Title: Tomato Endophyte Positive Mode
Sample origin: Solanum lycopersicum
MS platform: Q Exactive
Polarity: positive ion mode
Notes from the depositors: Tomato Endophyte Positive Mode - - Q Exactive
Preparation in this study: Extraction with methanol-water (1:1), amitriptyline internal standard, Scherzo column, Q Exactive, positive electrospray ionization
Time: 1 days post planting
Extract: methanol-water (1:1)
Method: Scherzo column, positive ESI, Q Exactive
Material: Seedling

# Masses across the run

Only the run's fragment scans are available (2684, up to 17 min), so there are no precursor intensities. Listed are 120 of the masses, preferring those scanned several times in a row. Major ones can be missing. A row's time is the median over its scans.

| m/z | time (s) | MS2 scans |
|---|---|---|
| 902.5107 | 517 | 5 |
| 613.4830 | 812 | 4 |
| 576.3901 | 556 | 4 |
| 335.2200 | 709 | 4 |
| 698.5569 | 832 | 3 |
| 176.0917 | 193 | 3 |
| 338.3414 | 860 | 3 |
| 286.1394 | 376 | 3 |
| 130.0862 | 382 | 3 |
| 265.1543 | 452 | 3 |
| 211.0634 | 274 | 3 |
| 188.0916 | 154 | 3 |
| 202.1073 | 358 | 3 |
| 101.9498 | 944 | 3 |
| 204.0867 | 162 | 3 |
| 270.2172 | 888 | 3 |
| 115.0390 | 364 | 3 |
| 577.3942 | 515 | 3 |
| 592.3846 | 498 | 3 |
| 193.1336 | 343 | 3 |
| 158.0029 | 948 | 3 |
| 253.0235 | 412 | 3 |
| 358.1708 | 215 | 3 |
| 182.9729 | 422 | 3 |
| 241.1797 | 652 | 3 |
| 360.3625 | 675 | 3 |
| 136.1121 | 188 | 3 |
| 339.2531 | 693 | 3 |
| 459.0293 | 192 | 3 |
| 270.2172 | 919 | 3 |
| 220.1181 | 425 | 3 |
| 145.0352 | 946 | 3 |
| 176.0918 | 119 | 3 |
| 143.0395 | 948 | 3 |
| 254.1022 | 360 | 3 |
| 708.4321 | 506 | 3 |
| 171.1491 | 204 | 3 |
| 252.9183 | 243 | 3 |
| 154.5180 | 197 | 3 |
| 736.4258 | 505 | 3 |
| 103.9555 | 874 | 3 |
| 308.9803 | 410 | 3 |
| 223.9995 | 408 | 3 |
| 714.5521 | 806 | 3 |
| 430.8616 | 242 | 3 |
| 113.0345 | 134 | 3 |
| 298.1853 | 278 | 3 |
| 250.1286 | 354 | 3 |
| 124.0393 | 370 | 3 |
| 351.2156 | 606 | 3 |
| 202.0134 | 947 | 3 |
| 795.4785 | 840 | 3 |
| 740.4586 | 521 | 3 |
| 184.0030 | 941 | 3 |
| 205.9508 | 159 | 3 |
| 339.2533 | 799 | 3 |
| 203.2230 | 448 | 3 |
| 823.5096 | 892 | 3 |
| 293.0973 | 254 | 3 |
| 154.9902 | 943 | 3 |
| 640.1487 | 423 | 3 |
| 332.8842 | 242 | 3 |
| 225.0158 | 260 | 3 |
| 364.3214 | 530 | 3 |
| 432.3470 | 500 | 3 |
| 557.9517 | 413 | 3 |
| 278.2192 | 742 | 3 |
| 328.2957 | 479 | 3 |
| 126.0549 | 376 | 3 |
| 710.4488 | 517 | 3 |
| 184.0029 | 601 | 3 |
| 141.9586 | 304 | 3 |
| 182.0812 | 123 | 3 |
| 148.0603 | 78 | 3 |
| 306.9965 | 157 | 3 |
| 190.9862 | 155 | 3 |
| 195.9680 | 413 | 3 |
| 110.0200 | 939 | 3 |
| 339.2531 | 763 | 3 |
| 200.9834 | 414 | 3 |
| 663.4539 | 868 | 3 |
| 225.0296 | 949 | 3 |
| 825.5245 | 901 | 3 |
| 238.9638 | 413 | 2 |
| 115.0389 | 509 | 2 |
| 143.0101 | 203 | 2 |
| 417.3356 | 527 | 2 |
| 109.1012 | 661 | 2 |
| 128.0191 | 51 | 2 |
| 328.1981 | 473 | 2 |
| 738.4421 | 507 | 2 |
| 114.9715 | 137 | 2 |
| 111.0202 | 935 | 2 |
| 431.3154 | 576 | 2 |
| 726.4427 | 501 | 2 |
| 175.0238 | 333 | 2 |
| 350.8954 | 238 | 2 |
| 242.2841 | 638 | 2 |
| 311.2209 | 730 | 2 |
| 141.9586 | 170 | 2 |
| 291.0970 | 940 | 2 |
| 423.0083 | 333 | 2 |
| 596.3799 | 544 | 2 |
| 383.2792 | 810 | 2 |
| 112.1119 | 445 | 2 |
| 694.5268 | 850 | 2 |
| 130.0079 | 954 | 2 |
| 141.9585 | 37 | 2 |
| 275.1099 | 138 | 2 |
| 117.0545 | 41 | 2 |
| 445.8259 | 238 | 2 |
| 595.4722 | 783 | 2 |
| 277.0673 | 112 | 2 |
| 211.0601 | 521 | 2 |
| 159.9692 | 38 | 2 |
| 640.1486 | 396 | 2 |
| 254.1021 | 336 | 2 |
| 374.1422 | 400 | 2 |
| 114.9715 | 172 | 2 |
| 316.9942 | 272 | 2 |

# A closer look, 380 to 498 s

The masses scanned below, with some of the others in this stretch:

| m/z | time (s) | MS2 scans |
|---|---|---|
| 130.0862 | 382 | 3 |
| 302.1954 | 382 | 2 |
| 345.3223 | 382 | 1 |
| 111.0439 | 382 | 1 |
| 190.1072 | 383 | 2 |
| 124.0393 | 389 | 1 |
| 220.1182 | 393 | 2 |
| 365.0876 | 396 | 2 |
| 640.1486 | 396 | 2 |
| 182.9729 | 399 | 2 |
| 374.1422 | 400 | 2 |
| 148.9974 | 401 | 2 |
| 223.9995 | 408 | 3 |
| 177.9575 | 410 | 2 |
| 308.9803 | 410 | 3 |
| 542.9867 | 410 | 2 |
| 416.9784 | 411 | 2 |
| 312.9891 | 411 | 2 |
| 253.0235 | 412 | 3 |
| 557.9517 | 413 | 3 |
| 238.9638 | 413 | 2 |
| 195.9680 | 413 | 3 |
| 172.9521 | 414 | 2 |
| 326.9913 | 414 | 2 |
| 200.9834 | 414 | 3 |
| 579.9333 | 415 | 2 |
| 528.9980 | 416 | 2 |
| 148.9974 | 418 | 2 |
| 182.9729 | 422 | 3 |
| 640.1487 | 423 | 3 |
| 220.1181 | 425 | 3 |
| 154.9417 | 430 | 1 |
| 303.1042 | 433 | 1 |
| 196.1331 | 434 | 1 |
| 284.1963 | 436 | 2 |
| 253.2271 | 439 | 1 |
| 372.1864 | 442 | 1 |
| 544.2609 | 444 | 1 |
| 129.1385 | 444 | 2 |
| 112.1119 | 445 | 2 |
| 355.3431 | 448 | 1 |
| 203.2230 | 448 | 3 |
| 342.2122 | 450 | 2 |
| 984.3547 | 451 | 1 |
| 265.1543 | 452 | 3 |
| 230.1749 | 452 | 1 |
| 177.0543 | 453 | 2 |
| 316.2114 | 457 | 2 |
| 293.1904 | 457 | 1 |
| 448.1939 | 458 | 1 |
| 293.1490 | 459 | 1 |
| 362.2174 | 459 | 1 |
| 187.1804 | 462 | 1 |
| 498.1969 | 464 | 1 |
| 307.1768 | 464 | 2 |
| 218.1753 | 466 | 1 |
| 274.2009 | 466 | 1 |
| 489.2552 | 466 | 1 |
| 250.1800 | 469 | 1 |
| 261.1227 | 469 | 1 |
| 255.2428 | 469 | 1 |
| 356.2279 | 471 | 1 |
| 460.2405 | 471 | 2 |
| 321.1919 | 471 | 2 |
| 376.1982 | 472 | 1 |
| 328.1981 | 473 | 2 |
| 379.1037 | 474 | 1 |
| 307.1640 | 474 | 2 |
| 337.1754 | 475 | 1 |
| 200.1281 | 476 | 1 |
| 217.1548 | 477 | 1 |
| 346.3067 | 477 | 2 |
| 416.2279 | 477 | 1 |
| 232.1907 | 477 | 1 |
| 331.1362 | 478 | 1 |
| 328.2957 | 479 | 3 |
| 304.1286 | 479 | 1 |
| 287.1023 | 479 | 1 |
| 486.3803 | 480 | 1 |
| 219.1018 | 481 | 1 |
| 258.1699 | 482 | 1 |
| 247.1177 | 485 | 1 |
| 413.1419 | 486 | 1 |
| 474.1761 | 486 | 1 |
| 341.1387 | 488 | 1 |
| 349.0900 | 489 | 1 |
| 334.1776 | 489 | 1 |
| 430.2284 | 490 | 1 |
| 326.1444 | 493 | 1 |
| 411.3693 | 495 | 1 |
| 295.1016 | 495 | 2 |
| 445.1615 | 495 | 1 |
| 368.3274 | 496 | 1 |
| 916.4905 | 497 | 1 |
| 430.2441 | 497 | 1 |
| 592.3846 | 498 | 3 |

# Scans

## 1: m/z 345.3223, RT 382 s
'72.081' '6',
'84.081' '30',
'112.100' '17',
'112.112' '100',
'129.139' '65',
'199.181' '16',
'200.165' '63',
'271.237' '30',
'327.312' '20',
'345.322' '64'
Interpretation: C18H41N4O2+; most likely C18H40N4O2 as [M+H]+. No structure assigned.
Possible structures for C18H40N4O2 [M+H]+ (probability):
  20% CCCCCC(O)CC(=O)NCCCNCCCCNCCCN (in silico)
  80% other
Peaks:
  72.081: C4H10N+
  84.081: C5H10N+
  112.112: C7H14N+
  129.139: C7H17N2+
  199.181: C11H23N2O+
  200.165: C11H22NO2+
  271.237: C15H31N2O2+
  327.312: C18H39N4O+
  345.322: precursor

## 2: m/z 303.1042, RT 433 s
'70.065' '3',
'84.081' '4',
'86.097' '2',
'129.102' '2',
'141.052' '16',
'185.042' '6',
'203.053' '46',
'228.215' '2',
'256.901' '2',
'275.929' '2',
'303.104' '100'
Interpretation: Precursor loses C6H10O5 to 141.052. Small ions: 84.081 C5H10N+, 70.065 C4H8N+. No confident formula. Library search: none.

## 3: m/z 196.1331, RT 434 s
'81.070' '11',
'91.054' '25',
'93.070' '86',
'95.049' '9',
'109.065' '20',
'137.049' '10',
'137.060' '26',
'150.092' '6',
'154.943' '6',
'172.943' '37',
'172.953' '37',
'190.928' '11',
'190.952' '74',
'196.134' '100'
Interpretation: Ion formula C11H18NO2+; adduct and structure open.
Peaks:
  81.070: C6H9+
  91.054: C7H7+
  93.070: C7H9+
  95.049: C6H7O+
  109.065: C7H9O+
  137.060: C8H9O2+
  150.092: C9H12NO+
  196.134: precursor

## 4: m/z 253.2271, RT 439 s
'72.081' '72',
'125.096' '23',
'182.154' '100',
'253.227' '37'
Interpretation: Ion formula C15H29N2O+; adduct and structure open.
Peaks:
  72.081: C4H10N+
  125.096: C8H13O+
  182.154: C11H20NO+
  253.227: precursor

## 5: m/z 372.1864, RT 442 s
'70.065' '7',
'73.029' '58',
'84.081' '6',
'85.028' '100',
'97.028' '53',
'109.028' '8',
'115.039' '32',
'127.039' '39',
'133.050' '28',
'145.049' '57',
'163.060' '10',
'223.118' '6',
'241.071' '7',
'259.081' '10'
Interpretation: C14H30NO10+; most likely C14H26O10 as [M+NH4]+. No structure assigned. Class: Organooxygen compounds.
Possible structures for C14H26O10 [M+NH4]+ (probability):
  17% CCCOC1OC(COC2OCC(O)C(O)C2O)C(O)C(O)C1O
  4% CC(C)OC1OC(COC2OCC(O)C(O)C2O)C(O)C(O)C1O
  3% CC(C)OC1OC(COC2OCC(O)(CO)C2O)C(O)C(O)C1O
  76% other
Peaks:
  73.029: C3H5O2+
  85.028: C4H5O2+
  97.028: C5H5O2+
  109.028: C6H5O2+
  115.039: C5H7O3+
  127.039: C6H7O3+
  133.050: C5H9O4+
  145.049: C6H9O4+
  163.060: C6H11O5+
  223.118: C9H19O6+
  241.071: C11H13O6+
  259.081: C11H15O7+

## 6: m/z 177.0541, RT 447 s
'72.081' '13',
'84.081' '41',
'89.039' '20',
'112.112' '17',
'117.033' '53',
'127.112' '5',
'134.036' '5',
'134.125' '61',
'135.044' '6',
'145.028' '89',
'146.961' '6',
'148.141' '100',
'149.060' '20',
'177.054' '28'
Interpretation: Precursor loses CO to 149.060, CH4O to 145.028, C2H4O2 to 117.033. Small ions: 89.039 C7H5+, 72.081 C4H10N+. No confident formula. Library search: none.

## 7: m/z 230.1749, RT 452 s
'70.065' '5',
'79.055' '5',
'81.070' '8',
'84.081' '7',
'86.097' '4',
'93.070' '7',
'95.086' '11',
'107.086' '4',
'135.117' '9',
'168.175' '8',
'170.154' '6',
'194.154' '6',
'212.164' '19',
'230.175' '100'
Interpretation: C12H24NO3+; most likely C12H23NO3 as [M+H]+. No structure assigned.
Peaks:
  70.065: C4H8N+
  79.055: C6H7+
  81.070: C6H9+
  84.081: C5H10N+
  86.097: C5H12N+
  93.070: C7H9+
  95.086: C7H11+
  107.086: C8H11+
  135.117: C10H15+
  168.175: C11H22N+
  170.154: C10H20NO+
  194.154: C12H20NO+
  212.164: C12H22NO2+
  230.175: precursor

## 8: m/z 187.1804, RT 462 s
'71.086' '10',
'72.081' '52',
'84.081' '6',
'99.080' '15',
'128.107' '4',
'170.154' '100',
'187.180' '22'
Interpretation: [M+H]+, C10H22N2O, CCCCCC(=O)NCCCCN, putrescine-C6:0 [level 2].
Peaks:
  71.086: C5H11+ (piece *CCCCC)
  72.081: C4H10N+ (piece *CCCCN)
  99.080: C6H11O+ (piece *C(=O)CCCCC)
  128.107: C7H14NO+ (piece *CNC(=O)CCCCC)
  170.154: C10H20NO+
  187.180: precursor

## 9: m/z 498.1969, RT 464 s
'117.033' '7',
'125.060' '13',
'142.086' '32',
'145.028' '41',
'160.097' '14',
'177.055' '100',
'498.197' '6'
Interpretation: Ion formula C23H32NO11+; adduct and structure open. Class: Cinnamic acids and derivatives.
Peaks:
  117.033: C8H5O+
  125.060: C7H9O2+
  142.086: C7H12NO2+
  145.028: C9H5O2+
  160.097: C7H14NO3+
  177.055: C10H9O3+
  498.197: precursor

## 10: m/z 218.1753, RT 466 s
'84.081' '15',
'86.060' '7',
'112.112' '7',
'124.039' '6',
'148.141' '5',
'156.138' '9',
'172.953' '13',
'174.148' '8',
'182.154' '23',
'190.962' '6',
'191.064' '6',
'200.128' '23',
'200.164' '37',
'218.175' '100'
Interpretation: C11H24NO3+; most likely C11H23NO3 as [M+H]+. No structure assigned.
Possible structures for C11H23NO3 [M+H]+ (probability):
  35% 9-(2-hydroxyethylamino)nonanoic acid, O=C(O)CCCCCCCCNCCO
  3% 8-(3-hydroxypropylamino)octanoic acid, O=C(O)CCCCCCCNCCCO
  62% other
Peaks:
  84.081: C5H10N+
  86.060: C4H8NO+
  112.112: C7H14N+
  156.138: C9H18NO+
  174.148: C9H20NO2+
  182.154: C11H20NO+
  200.164: C11H22NO2+
  218.175: precursor

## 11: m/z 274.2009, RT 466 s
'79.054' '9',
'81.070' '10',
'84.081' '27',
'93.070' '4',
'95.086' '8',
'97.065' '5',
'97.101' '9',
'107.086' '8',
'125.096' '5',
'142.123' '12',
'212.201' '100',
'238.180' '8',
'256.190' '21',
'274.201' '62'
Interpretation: C14H28NO4+; most likely C14H27NO4 as [M+H]+. No structure assigned.
Possible structures for C14H27NO4 [M+H]+ (probability):
  15% CC1NC(CCCCCC(O)CC(=O)O)CCC1O (in silico)
  85% other
Peaks:
  79.054: C6H7+
  81.070: C6H9+
  84.081: C5H10N+
  93.070: C7H9+
  95.086: C7H11+
  97.065: C6H9O+
  97.101: C7H13+
  107.086: C8H11+
  125.096: C8H13O+
  142.123: C8H16NO+
  212.201: C13H26NO+
  238.180: C14H24NO2+
  256.190: C14H26NO3+
  274.201: precursor

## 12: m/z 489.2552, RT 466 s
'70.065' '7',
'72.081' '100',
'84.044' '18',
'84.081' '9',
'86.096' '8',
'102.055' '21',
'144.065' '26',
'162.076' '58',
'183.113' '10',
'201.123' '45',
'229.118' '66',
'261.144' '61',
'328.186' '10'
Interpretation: C21H37N4O9+; most likely C21H36N4O9 as [M+H]+. No structure assigned.
Peaks:
  70.065: C4H8N+
  72.081: C4H10N+
  84.044: C4H6NO+
  84.081: C5H10N+
  86.096: C5H12N+
  102.055: C4H8NO2+
  144.065: C6H10NO3+
  162.076: C6H12NO4+
  183.113: C9H15N2O2+
  201.123: C9H17N2O3+
  229.118: C10H17N2O4+
  261.144: C11H21N2O5+
  328.186: C15H26N3O5+

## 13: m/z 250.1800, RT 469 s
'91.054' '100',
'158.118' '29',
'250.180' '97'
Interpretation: Ion formula C15H24NO2+; adduct and structure open.
Possible structures (probability):
  9% C[N+](C)(CCCCCC(=O)O)Cc1ccccc1 as [M]+ (in silico)
  4% CCOC(=O)C[N+](CC)(CC)Cc1ccccc1 as [M]+ (in silico)
  4% 1-phenylmethoxy-3-piperidin-1-ylpropan-2-ol, OC(COCc1ccccc1)CN1CCCCC1 as [M+H]+
  83% other
Peaks:
  91.054: C7H7+
  158.118: C8H16NO2+
  250.180: precursor

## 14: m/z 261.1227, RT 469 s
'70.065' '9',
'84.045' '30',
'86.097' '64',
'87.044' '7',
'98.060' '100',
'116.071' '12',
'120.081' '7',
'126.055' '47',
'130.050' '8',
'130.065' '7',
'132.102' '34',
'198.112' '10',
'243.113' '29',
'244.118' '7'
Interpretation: Tentative composition C14H17N2O3+.
Peaks:
  70.065: C4H8N+
  84.045: C4H6NO+
  86.097: C5H12N+
  87.044: C4H7O2+
  98.060: C5H8NO+
  116.071: C5H10NO2+
  120.081: C8H10N+
  126.055: C6H8NO2+
  130.050: C5H8NO3+
  130.065: C9H8N+
  243.113: C14H15N2O2+

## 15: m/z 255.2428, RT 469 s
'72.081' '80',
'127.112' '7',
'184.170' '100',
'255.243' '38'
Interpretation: Ion formula C15H31N2O+; adduct and structure open.
Possible structures for C15H30N2O [M+H]+ (probability):
  15% CCCCCCCC(=O)NCCCN1CCCC1 (in silico)
  85% other
Peaks:
  72.081: C4H10N+
  127.112: C8H15O+
  184.170: C11H22NO+
  255.243: precursor

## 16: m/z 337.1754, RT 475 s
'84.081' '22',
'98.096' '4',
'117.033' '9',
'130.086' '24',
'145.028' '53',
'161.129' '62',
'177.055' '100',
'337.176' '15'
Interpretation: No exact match. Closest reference: Diferuloyl putrescine, COc1cc(C=CC(=O)NCCCCNC(=O)C=Cc2ccc(O)c(OC)c2)ccc1O ([M+H]+ 441.2020), shifted by -104.0262 (-C7H4O). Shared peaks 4, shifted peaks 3. Formula C17H24N2O5, [M+H]+. Treat the relationship as a lead only.
Peaks:
  117.033: C8H5O+
  145.028: C9H5O2+
  161.129: C7H17N2O2+
  177.055: C10H9O3+
  337.176: precursor

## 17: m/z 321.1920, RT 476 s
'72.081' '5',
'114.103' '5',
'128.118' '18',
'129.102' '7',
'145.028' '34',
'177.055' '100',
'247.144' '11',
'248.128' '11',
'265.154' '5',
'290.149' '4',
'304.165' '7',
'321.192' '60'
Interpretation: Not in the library, but it fragments like Feruloyl agmatine (COc1cc(C=CC(=O)NCCCCN=C(N)N)ccc1O) offset by +14.0157 = +CH2. (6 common, 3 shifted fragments) So [M+H]+ of C16H24N4O3. The link is tentative.
Peaks:
  114.103: C5H12N3+
  128.118: C6H14N3+
  129.102: C6H13N2O+
  145.028: C9H5O2+
  177.055: C10H9O3+
  247.144: C14H19N2O2+
  248.128: C14H18NO3+
  290.149: C15H20N3O3+
  304.165: C16H22N3O3+
  321.192: precursor

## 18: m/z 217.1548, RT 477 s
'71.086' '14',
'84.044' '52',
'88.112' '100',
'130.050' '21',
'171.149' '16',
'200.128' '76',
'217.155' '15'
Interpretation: Level 3: related to the [M+H]+ ion of Theanine, CCNC(=O)CCC(N)C(=O)O, with +C3H6 (+42.0470 Da). (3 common, 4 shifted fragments) Ion C10H21N2O3+, neutral C10H20N2O3. The formula is firmer than the structure.
Peaks:
  84.044: C4H6NO+
  88.112: C5H14N+
  130.050: C5H8NO3+
  171.149: C9H19N2O+
  200.128: C10H18NO3+
  217.155: precursor

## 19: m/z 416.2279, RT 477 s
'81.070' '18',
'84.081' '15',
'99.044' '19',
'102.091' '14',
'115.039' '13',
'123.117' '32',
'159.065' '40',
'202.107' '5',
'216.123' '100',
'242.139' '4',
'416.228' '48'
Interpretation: C20H34NO8+; most likely C20H33NO8 as [M+H]+. No structure assigned.
Possible structures for C20H33NO8 [M+H]+ (probability):
  18% COC(=O)CCC(=O)OCCN1C(C)(C)CC(OC(=O)CCC(=O)O)CC1(C)C (in silico)
  82% other
Peaks:
  81.070: C6H9+
  84.081: C5H10N+
  99.044: C5H7O2+
  102.091: C5H12NO+
  115.039: C5H7O3+
  123.117: C9H15+
  159.065: C7H11O4+
  202.107: C9H16NO4+
  216.123: C10H18NO4+
  242.139: C12H20NO4+
  416.228: precursor

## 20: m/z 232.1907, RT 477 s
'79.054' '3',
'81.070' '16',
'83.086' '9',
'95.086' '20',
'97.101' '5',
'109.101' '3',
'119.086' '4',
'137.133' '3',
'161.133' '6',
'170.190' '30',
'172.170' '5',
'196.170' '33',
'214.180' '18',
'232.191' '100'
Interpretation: Ion formula C12H26NO3+; adduct and structure open.
Peaks:
  79.054: C6H7+
  81.070: C6H9+
  83.086: C6H11+
  95.086: C7H11+
  97.101: C7H13+
  109.101: C8H13+
  119.086: C9H11+
  137.133: C10H17+
  161.133: C12H17+
  170.190: C11H24N+
  172.170: C10H22NO+
  196.170: C12H22NO+
  214.180: C12H24NO2+
  232.191: precursor

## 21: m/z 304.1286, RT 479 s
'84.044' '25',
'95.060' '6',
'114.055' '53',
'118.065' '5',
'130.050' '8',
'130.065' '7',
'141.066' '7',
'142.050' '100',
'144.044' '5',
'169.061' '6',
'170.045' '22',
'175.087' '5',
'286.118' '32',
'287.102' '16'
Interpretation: C15H18N3O4+; most likely C15H17N3O4 as [M+H]+. No structure assigned. Class: Carboxylic acids and derivatives.
Possible structures for C15H17N3O4 [M+H]+ (probability):
  22% NC(=O)CCC(NCC(=O)c1c[nH]c2ccccc12)C(=O)O (in silico)
  78% other
Peaks:
  84.044: C4H6NO+
  95.060: C5H7N2+
  114.055: C5H8NO2+
  118.065: C8H8N+
  130.050: C5H8NO3+
  130.065: C9H8N+
  141.066: C6H9N2O2+
  142.050: C6H8NO3+
  144.044: C9H6NO+
  169.061: C7H9N2O3+
  170.045: C7H8NO4+
  175.087: C10H11N2O+
  286.118: C15H16N3O3+
  287.102: C15H15N2O4+

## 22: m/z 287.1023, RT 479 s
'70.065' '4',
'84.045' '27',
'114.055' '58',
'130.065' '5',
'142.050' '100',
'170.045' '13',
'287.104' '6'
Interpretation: Comes out with scan 21, and the two masses fit one molecule, C15H17N3O4, as [M+H]+ there and [M+H-NH3]+ here. The ion is then C15H15N2O4+.
Peaks:
  70.065: C4H8N+
  84.045: C4H6NO+
  114.055: C5H8NO2+
  130.065: C9H8N+
  142.050: C6H8NO3+
  170.045: C7H8NO4+
  287.104: precursor

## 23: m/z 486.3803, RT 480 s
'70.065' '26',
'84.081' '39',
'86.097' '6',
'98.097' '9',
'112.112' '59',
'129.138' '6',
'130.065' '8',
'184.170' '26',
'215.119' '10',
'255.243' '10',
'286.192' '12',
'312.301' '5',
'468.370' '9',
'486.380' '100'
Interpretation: C28H48N5O2+; most likely C28H47N5O2 as [M+H]+. No structure assigned. Class: Indoles and derivatives.
Peaks:
  70.065: C4H8N+
  84.081: C5H10N+
  86.097: C5H12N+
  98.097: C6H12N+
  112.112: C7H14N+
  129.138: C7H17N2+
  130.065: C9H8N+
  184.170: C11H22NO+
  215.119: C13H15N2O+
  255.243: C15H31N2O+
  286.192: C17H24N3O+
  312.301: C18H38N3O+
  468.370: C28H46N5O+
  486.380: precursor

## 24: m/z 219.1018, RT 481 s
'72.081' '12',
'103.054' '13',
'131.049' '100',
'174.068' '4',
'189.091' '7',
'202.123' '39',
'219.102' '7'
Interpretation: Ion formula C13H15O3+; adduct and structure open.
Possible structures for C13H14O3 [M+H]+ (probability):
  11% O=C(C=Cc1ccccc1)OCC=CCO (in silico)
  4% [(E)-3-phenylprop-2-enoyl] 2-methylpropanoate, CC(C)C(=O)OC(=O)C=Cc1ccccc1
  85% other
Peaks:
  103.054: C8H7+
  131.049: C9H7O+
  189.091: C12H13O2+
  219.102: precursor

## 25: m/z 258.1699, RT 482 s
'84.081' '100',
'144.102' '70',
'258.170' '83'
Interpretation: Ion formula C13H24NO4+; adduct and structure open.
Peaks:
  84.081: C5H10N+
  144.102: C7H14NO2+
  258.170: precursor

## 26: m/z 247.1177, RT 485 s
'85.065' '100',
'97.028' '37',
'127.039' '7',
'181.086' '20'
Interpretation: Ion formula C11H19O6+; adduct and structure open.
Peaks:
  85.065: C5H9O+
  97.028: C5H5O2+
  127.039: C6H7O3+
  181.086: C10H13O3+

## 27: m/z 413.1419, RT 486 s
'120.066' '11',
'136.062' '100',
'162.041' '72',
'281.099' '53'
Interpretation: Neutral formula C15H20N6O8 ([M+H]+); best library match N6-Threonylcarbamoyladenosine, SMILES OCC1OC(n2cnc3c(NC(=O)NC(C(=O)O)C(C)O)ncnc32)C(O)C1O. Class: Nucleosides, nucleotides, and analogues / Purine nucleosides.
Peaks:
  120.066: C4H10NO3+ (piece *NC(C(=O)O)C(C)O)
  136.062: C5H6N5+ protonated adenine
  162.041: C6H4N5O+
  281.099: C10H13N6O4+ (piece *n1cnc2c(NC(=O)NC(C(=O)O)C(C)O)ncnc21)

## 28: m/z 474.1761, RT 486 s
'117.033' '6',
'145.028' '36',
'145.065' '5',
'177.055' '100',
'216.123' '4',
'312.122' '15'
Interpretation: Ion formula C24H28NO9+; adduct and structure open.
Peaks:
  117.033: C8H5O+
  145.028: C9H5O2+
  145.065: C10H9O+
  177.055: C10H9O3+
  216.123: C10H18NO4+
  312.122: C18H18NO4+

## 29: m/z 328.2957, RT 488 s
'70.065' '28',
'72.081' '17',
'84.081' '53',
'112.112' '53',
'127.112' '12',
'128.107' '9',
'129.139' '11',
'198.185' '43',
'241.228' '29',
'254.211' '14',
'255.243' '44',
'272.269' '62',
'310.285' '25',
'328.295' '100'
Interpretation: Tentative composition C18H38N3O2+.
Peaks:
  70.065: C4H8N+
  72.081: C4H10N+
  84.081: C5H10N+
  112.112: C7H14N+
  127.112: C8H15O+
  128.107: C7H14NO+
  129.139: C7H17N2+
  198.185: C12H24NO+
  241.228: C14H29N2O+
  254.211: C15H28NO2+
  255.243: C15H31N2O+
  272.269: C15H34N3O+
  310.285: C18H36N3O+
  328.295: precursor

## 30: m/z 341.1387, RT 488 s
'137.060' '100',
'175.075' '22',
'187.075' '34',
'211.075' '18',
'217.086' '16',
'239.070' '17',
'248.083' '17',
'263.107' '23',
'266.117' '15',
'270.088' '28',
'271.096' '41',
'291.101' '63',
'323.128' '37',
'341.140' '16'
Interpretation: Ion formula C20H21O5+; adduct and structure open.
Peaks:
  137.060: C8H9O2+
  175.075: C11H11O2+
  187.075: C12H11O2+
  211.075: C14H11O2+
  217.086: C13H13O3+
  239.070: C15H11O3+
  248.083: C17H12O2+•
  263.107: C18H15O2+
  270.088: C16H14O4+•
  271.096: C16H15O4+
  291.101: C19H15O3+
  323.128: C20H19O4+
  341.140: precursor

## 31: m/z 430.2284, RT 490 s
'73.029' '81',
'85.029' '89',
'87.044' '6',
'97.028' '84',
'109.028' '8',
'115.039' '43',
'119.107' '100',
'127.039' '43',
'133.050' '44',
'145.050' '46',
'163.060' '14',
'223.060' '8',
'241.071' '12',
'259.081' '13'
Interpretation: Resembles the [M+NH4]+ spectrum of 3-Hexenylvicianoside (CCC=CCCOC1OC(COC2OCC(O)C(O)C2O)C(O)C(O)C1O, m/z 412.2177); the precursor differs by +H2O. 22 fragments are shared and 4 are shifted. That gives C17H36NO11+. Treat the relationship as a lead only.
Peaks:
  73.029: C3H5O2+
  85.029: C4H5O2+
  87.044: C4H7O2+
  97.028: C5H5O2+
  109.028: C6H5O2+
  115.039: C5H7O3+
  119.107: C6H15O2+
  127.039: C6H7O3+
  133.050: C5H9O4+
  145.050: C6H9O4+
  163.060: C6H11O5+
  223.060: C11H11O5+

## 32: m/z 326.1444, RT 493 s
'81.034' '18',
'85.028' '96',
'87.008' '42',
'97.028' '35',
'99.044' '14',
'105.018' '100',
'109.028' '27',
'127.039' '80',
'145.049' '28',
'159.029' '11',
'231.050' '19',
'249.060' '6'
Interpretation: C12H24NO9+; most likely C12H20O9 as [M+NH4]+. No structure assigned. Class: Organooxygen compounds.
Possible structures for C12H20O9 [M+NH4]+ (probability):
  15% CC(C)OC1OC(COC(=O)CC(=O)O)C(O)C(O)C1O (in silico)
  7% CCCOC1OC(COC(=O)CC(=O)O)C(O)C(O)C1O (in silico)
  78% other
Peaks:
  81.034: C5H5O+
  85.028: C4H5O2+
  87.008: C3H3O3+
  97.028: C5H5O2+
  99.044: C5H7O2+
  105.018: C3H5O4+
  109.028: C6H5O2+
  127.039: C6H7O3+
  145.049: C6H9O4+
  159.029: C6H7O5+
  231.050: C9H11O7+
  249.060: C9H13O8+

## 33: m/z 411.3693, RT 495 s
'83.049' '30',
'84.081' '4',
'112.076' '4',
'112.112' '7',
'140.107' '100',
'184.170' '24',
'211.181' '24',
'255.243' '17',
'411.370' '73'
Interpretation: C23H47N4O2+; most likely C23H46N4O2 as [M+H]+. No structure assigned.
Peaks:
  83.049: C5H7O+
  84.081: C5H10N+
  112.076: C6H10NO+
  112.112: C7H14N+
  140.107: C8H14NO+
  184.170: C11H22NO+
  211.181: C12H23N2O+
  255.243: C15H31N2O+
  411.370: precursor

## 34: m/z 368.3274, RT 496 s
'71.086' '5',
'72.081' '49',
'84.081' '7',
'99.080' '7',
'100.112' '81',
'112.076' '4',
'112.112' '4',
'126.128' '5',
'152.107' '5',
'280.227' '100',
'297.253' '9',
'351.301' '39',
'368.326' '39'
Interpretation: Ion formula C21H42N3O2+; adduct and structure open.
Peaks:
  71.086: C5H11+
  72.081: C4H10N+
  84.081: C5H10N+
  99.080: C6H11O+
  100.112: C6H14N+
  112.076: C6H10NO+
  112.112: C7H14N+
  126.128: C8H16N+
  152.107: C9H14NO+
  280.227: C17H30NO2+
  297.253: C17H33N2O2+
  351.301: C21H39N2O2+
  368.326: precursor

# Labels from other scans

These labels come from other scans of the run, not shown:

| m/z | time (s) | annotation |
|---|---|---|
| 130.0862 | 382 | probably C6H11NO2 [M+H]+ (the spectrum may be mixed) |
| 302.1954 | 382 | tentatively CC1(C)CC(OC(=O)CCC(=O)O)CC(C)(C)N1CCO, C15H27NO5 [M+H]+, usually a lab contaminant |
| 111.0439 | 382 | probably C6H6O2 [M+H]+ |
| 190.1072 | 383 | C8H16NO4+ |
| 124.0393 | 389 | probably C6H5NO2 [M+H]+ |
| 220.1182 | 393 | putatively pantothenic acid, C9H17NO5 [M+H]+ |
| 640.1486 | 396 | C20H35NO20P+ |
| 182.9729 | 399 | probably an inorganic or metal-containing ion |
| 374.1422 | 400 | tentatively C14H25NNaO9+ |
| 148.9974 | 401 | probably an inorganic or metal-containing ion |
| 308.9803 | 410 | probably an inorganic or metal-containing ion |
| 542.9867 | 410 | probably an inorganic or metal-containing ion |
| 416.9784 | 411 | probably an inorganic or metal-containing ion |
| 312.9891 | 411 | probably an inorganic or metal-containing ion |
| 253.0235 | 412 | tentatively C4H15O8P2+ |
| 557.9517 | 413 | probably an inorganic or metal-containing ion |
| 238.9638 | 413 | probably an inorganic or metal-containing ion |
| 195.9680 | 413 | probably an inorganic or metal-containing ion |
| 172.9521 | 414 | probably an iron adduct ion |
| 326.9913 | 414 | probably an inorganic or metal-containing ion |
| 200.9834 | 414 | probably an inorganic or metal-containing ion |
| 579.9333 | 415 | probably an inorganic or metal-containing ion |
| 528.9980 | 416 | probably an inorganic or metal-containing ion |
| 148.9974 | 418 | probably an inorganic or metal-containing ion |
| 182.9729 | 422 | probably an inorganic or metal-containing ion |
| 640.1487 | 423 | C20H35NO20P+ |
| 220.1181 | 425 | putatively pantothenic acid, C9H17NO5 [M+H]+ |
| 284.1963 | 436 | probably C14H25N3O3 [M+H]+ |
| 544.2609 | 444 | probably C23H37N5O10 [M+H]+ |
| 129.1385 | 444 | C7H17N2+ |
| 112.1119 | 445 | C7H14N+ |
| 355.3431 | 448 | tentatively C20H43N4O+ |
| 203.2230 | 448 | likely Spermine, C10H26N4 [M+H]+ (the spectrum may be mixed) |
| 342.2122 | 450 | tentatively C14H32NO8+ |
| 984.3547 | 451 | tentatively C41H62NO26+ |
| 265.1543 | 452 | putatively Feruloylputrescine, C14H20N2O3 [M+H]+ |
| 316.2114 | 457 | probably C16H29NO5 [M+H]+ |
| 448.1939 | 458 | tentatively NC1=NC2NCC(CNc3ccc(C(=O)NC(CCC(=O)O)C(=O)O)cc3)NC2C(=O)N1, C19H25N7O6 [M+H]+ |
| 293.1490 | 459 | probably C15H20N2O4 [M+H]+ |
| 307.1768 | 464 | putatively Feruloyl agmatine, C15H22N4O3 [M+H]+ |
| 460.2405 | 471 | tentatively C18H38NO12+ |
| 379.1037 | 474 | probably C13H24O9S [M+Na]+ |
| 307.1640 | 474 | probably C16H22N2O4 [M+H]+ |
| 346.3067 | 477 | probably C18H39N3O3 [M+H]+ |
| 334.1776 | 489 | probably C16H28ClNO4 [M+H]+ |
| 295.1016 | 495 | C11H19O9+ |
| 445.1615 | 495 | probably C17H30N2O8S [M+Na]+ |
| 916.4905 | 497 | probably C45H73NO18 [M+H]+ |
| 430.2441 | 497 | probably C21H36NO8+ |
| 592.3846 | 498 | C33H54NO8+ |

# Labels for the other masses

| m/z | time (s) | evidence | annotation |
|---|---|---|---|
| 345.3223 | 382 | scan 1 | probably C18H40N4O2 [M+H]+ |
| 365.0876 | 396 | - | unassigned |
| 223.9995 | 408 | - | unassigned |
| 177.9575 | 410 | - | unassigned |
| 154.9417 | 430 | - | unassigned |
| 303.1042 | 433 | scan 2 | unassigned |
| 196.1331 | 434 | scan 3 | C11H18NO2+ |
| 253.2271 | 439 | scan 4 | C15H29N2O+ |
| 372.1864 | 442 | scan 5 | probably C14H26O10 [M+NH4]+ |
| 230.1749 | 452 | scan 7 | probably C12H23NO3 [M+H]+ |
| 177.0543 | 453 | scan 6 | unassigned |
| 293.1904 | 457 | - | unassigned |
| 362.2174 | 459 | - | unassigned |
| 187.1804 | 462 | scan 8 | putatively putrescine-C6:0, C10H22N2O [M+H]+ |
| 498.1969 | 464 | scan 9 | C23H32NO11+ |
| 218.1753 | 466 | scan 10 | probably C11H23NO3 [M+H]+ |
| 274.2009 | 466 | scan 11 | probably C14H27NO4 [M+H]+ |
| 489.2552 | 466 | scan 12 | probably C21H36N4O9 [M+H]+ |
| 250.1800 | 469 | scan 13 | C15H24NO2+ |
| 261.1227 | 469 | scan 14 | tentatively C14H17N2O3+ |
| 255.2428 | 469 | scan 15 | C15H31N2O+ |
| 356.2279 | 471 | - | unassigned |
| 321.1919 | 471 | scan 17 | probably C16H24N4O3 [M+H]+ |
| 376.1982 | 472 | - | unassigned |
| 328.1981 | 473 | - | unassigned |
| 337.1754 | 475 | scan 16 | probably C17H24N2O5 [M+H]+ |
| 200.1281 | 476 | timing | probably [M+H-NH3]+ of the molecule that gives 217.1548 (C10H20N2O3) |
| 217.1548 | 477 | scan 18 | probably C10H20N2O3 [M+H]+ |
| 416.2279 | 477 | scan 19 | probably C20H33NO8 [M+H]+ |
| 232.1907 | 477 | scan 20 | C12H26NO3+ |
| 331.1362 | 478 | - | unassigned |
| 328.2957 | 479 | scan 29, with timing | probably [M+H-H2O]+ of the molecule that gives 346.3067 (C18H39N3O3) |
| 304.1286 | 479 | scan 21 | probably C15H17N3O4 [M+H]+ |
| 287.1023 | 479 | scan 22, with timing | probably [M+H-NH3]+ of the molecule that gives 304.1286 (C15H17N3O4) |
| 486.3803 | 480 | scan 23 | probably C28H47N5O2 [M+H]+ |
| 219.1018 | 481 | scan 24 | C13H15O3+ |
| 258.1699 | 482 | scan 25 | C13H24NO4+ |
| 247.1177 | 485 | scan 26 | C11H19O6+ |
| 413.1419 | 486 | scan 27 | putatively N6-Threonylcarbamoyladenosine, C15H20N6O8 [M+H]+ |
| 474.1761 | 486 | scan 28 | C24H28NO9+ |
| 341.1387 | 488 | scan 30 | C20H21O5+ |
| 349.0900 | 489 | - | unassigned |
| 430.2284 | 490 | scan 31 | C17H36NO11+ |
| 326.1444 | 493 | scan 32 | probably C12H20O9 [M+NH4]+ |
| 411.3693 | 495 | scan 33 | probably C23H46N4O2 [M+H]+ |
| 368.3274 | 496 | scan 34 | C21H42N3O2+ |

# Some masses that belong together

- At 477 s, 2 masses probably come from one molecule, C10H20N2O3: 217.1548 [M+H]+ and 200.1281 [M+H-NH3]+.
- At 477 s, 2 masses probably come from one molecule, C18H39N3O3: 346.3067 [M+H]+ and 328.2957 [M+H-H2O]+.
- At 479 s, 2 masses probably come from one molecule, C15H17N3O4: 304.1286 [M+H]+ and 287.1023 [M+H-NH3]+.